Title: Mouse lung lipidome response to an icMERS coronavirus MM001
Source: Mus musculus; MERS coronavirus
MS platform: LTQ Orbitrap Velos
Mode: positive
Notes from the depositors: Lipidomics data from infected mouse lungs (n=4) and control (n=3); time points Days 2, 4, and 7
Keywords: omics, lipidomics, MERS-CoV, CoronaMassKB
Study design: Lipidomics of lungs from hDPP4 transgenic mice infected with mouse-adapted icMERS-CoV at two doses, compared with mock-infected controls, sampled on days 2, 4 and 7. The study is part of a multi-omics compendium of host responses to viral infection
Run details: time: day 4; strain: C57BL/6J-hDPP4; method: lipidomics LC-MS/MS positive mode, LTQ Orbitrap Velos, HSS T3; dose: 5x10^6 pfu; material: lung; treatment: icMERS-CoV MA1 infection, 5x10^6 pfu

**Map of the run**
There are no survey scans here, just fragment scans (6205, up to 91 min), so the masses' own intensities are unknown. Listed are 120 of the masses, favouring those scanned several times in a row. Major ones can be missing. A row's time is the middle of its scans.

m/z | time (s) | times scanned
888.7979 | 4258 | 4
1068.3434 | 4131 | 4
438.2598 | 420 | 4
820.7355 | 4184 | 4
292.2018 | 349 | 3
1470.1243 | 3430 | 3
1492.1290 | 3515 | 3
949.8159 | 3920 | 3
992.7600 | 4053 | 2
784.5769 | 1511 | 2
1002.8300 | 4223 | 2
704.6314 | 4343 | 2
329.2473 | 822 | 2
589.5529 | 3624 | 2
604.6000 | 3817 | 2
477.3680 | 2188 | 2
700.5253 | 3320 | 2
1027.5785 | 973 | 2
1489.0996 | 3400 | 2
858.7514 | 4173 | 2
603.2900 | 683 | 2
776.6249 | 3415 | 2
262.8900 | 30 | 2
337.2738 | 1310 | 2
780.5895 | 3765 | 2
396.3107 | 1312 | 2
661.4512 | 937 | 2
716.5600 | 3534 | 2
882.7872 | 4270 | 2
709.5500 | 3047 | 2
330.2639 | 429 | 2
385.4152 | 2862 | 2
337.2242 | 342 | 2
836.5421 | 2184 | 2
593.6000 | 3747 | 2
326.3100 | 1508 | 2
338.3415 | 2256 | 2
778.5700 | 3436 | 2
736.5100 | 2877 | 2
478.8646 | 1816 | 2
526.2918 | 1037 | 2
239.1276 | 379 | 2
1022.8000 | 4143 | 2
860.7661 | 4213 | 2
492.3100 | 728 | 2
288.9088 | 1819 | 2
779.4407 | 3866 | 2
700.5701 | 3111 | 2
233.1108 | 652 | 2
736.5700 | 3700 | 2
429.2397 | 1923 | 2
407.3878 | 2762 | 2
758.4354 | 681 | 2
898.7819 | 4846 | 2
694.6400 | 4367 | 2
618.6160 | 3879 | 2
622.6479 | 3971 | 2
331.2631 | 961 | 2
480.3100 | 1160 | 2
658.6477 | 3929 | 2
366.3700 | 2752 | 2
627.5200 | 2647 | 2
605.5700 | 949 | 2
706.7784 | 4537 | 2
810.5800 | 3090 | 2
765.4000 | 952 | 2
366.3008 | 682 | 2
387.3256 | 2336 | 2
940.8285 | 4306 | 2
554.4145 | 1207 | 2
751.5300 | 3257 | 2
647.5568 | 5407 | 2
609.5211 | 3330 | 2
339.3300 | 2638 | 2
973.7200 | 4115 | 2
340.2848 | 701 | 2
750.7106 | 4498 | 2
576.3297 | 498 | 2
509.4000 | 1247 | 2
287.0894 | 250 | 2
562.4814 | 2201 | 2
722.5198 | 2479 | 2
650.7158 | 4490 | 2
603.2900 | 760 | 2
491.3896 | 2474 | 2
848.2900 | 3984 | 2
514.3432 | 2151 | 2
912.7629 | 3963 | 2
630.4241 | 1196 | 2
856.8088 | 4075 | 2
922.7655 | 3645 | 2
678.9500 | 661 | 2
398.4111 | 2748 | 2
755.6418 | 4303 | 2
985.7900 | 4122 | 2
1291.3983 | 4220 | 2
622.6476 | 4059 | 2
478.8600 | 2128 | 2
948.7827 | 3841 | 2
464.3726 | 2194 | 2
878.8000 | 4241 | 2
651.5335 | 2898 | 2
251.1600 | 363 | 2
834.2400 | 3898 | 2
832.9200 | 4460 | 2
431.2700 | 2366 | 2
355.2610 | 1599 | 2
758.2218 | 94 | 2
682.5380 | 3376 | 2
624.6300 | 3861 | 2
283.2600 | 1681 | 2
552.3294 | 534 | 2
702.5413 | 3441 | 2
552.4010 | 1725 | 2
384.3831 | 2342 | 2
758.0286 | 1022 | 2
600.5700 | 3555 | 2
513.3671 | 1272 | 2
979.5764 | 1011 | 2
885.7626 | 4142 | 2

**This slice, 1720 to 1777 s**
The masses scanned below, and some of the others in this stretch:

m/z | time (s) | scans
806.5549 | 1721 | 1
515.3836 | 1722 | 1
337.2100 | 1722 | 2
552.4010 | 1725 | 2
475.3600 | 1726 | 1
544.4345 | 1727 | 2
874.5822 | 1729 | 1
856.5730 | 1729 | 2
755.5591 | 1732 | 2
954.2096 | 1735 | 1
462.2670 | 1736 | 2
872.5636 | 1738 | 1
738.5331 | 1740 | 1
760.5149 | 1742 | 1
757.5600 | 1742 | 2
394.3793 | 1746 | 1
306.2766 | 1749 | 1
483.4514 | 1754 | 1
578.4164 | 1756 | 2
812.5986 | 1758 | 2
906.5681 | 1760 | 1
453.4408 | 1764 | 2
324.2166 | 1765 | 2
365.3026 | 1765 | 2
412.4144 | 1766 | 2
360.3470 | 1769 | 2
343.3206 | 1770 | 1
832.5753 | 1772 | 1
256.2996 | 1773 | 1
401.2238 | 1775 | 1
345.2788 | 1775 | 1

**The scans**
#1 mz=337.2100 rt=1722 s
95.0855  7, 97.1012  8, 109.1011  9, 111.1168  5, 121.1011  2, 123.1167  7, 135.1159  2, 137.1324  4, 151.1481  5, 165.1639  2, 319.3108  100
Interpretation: Low-mass fragments fit 123.1167 C9H15+, 109.1011 C8H13+, 97.1012 C7H13+, 95.0855 C7H11+.

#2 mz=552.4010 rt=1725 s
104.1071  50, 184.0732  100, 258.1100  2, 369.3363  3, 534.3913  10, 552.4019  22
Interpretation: Level 3: LPC 20:0 | C28H58NO7P | [M+H]+.
Peak formulas, by exact mass: 104.1071 C5H14NO+ | 184.0732 C5H15NO4P+ | 534.3913 C28H57NO6P+ (loss of H2O) | 552.4019 C28H59NO7P+ precursor

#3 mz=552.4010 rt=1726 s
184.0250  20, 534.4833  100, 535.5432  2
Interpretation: Best ion formula, uncertain: C28H59NO7P+. Some main peaks are unassigned, so the spectrum may be mixed.

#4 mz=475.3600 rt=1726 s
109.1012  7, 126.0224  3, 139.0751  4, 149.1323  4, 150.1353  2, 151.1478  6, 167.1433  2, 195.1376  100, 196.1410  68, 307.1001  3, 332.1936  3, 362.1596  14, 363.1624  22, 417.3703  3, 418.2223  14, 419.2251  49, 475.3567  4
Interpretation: Low-mass fragments fit 151.1478 C11H19+, 109.1012 C8H13+.

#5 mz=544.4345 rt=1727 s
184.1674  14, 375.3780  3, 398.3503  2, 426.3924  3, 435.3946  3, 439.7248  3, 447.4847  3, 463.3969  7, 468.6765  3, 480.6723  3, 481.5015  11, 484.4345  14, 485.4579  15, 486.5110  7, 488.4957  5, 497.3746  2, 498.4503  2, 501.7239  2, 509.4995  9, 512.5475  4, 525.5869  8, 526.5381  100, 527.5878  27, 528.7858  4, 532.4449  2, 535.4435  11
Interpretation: Best ion formula, uncertain: C34H58NO4+. This scan alone may not settle the call.

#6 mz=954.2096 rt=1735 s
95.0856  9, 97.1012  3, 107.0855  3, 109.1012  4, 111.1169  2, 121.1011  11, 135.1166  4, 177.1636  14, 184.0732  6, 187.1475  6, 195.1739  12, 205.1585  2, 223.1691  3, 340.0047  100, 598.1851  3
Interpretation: Low-mass fragments fit 121.1011 C9H13+, 95.0856 C7H11+.

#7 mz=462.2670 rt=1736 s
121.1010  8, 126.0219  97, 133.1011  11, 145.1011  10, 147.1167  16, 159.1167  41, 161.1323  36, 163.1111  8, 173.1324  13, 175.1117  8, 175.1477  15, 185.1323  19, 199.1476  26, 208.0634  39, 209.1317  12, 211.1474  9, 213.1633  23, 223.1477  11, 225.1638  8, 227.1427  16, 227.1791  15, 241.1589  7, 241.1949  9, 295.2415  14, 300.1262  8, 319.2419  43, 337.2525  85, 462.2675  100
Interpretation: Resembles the [M+H-2H2O]+ spectrum of Taurodeoxycholic acid (CC(CCC(=O)NCCS(=O)(=O)O)C1CCC2C3CCC4CC(O)CCC4(C)C3CC(O)C12C, m/z 464.2829); the precursor differs by -H2. That gives C26H40NO4S+. The scaffold is a hypothesis.
Peak formulas, by exact mass: 121.1010 C9H13+ | 126.0219 C2H8NO3S+ | 133.1011 C10H13+ | 145.1011 C11H13+ | 147.1167 C11H15+ | 159.1167 C12H15+ | 161.1323 C12H17+ | 163.1111 C11H15O+ | 173.1324 C13H17+ | 175.1117 C12H15O+ | 175.1477 C13H19+ | 185.1323 C14H17+ | 199.1476 C15H19+ | 208.0634 C7H14NO4S+ | 209.1317 C16H17+ | 211.1474 C16H19+ | 213.1633 C16H21+ | 223.1477 C17H19+ | 225.1638 C17H21+ | 227.1427 C16H19O+ | 227.1791 C17H23+ | 241.1589 C17H21O+ | 241.1949 C18H25+ | 300.1262 C14H22NO4S+ (loss of C12H18) | 319.2419 C24H31+ | 337.2525 C24H33O+ (loss of C2H7NO3S) | 462.2675 C26H40NO4S+ precursor

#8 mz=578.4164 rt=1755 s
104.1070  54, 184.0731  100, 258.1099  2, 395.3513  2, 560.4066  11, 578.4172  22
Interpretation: LPC 22:1, C30H60NO7P, [M+H]+; lysophosphatidylcholine by its class-specific fragments.
Peak formulas, by exact mass: 104.1070 C5H14NO+ | 184.0731 C5H15NO4P+ | 560.4066 C30H59NO6P+ (loss of H2O) | 578.4172 C30H61NO7P+ precursor

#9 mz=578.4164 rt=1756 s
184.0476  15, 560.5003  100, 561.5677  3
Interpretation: Best ion formula, uncertain: C30H61NO7P+. Some main peaks are unassigned, so the spectrum may be mixed.

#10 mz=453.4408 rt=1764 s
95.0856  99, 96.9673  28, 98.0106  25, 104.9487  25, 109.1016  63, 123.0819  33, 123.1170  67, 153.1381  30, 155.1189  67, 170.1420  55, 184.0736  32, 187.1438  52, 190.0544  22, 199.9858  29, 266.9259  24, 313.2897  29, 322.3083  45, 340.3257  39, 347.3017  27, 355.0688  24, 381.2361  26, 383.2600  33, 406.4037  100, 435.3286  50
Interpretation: Low-mass fragments fit 155.1189 C8H15N2O+, 153.1381 C9H17N2+, 123.1170 C9H15+, 109.1016 C8H13+, 95.0856 C7H11+.

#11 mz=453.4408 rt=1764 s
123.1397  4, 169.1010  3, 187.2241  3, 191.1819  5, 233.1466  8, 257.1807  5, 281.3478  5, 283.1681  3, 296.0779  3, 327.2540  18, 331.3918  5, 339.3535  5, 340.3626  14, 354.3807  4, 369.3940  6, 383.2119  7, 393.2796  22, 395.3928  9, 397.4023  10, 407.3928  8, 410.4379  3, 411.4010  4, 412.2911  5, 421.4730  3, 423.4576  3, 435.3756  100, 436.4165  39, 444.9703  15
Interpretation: Best ion formula, uncertain: C28H57N2O2+. Another ion of the same compound would help confirm this.

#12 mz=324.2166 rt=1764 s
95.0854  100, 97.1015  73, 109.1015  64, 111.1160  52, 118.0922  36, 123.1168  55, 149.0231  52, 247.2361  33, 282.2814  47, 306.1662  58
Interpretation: Best ion formula, uncertain: C18H30NO4+. This scan alone may not settle the call.
Peak formulas, by exact mass: 95.0854 C7H11+ | 97.1015 C7H13+ | 109.1015 C8H13+ | 111.1160 C8H15+ | 123.1168 C9H15+ | 149.0231 C8H5O3+

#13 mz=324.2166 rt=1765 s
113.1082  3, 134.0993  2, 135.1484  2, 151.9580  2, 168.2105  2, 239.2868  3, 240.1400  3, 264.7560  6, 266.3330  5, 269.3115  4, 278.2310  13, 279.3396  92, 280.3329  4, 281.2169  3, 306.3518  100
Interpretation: Best ion formula, uncertain: C18H30NO4+. This scan alone may not settle the call. Some main peaks are unassigned, so the spectrum may be mixed.

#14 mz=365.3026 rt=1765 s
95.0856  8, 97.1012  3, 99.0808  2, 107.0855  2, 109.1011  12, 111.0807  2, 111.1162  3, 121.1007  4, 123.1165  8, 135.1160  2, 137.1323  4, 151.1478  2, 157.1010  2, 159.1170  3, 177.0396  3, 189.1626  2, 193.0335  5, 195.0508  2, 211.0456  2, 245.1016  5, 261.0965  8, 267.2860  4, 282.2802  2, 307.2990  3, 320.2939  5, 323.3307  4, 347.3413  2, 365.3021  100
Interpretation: Best ion formula, uncertain: C23H41O3+.
Peak formulas, by exact mass: 95.0856 C7H11+ | 97.1012 C7H13+ | 99.0808 C6H11O+ | 107.0855 C8H11+ | 109.1011 C8H13+ | 111.0807 C7H11O+ | 111.1162 C8H15+ | 121.1007 C9H13+ | 123.1165 C9H15+ | 135.1160 C10H15+ | 137.1323 C10H17+ | 151.1478 C11H19+ | 157.1010 C12H13+ | 159.1170 C12H15+ | 189.1626 C14H21+ (loss of C9H20O3) | 307.2990 C21H39O+ (loss of C2H2O2) | 365.3021 C23H41O3+ precursor

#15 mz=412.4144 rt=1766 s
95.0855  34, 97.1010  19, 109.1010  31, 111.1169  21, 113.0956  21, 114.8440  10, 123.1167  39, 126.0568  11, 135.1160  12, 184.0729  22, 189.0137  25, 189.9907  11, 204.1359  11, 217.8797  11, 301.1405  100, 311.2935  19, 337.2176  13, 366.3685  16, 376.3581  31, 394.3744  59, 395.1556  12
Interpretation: Low-mass fragments fit 123.1167 C9H15+, 111.1169 C8H15+, 109.1010 C8H13+, 97.1010 C7H13+, 95.0855 C7H11+.

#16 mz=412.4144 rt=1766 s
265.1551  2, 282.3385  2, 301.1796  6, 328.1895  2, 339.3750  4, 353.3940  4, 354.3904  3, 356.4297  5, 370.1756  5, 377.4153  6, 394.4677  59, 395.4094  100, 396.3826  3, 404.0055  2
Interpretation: Best ion formula, uncertain: C26H54NO2+.

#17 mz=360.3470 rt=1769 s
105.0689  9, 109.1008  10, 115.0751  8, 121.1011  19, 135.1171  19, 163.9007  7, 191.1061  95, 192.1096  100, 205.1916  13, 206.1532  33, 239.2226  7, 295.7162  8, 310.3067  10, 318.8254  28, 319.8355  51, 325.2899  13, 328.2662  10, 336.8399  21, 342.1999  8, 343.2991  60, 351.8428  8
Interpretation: Low-mass fragments fit 135.1171 C10H15+, 121.1011 C9H13+, 109.1008 C8H13+.

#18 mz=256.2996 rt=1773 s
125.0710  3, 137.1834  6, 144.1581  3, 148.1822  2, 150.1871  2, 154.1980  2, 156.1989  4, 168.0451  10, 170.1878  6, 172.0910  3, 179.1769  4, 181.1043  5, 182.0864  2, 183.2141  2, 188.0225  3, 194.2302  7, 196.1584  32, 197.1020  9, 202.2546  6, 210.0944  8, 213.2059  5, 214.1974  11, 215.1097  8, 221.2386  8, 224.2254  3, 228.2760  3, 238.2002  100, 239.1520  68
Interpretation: Best ion formula, uncertain: C17H38N+. Some main peaks are unassigned, so the spectrum may be mixed.

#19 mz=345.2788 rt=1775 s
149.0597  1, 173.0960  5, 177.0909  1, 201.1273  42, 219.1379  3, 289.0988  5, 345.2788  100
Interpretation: Ion formula C23H37O2+; adduct and structure open.
Peak formulas, by exact mass: 173.0960 C12H13O+ (loss of C11H24O) | 201.1273 C14H17O+ (loss of C9H20O) | 219.1379 C14H19O2+ (loss of C9H18) | 345.2788 C23H37O2+ precursor

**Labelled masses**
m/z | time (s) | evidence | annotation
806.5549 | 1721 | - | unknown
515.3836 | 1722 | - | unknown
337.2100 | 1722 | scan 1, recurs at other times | unknown (perhaps background, or a peak's tail)
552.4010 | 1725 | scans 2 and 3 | LPC 20:0, C28H58NO7P [M+H]+
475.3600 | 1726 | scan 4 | unknown
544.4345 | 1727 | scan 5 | tentatively C34H58NO4+
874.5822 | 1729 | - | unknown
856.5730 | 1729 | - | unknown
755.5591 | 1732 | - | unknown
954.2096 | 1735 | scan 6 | unknown
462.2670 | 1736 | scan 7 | C26H40NO4S+
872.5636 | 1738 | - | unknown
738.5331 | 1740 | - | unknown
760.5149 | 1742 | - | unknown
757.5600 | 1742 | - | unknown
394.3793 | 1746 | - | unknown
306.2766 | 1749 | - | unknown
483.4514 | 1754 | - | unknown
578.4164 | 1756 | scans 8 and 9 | LPC 22:1, C30H60NO7P [M+H]+
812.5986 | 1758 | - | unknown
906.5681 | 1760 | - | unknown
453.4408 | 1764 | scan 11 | tentatively C28H57N2O2+
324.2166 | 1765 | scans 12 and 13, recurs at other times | tentatively C18H30NO4+ (perhaps background, or a peak's tail)
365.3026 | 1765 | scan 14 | tentatively C23H41O3+
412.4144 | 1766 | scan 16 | tentatively C26H54NO2+
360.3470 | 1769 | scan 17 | unknown
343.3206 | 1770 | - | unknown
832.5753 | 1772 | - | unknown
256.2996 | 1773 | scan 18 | tentatively C17H38N+ (the spectrum may be mixed)
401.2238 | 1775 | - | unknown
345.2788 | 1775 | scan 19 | C23H37O2+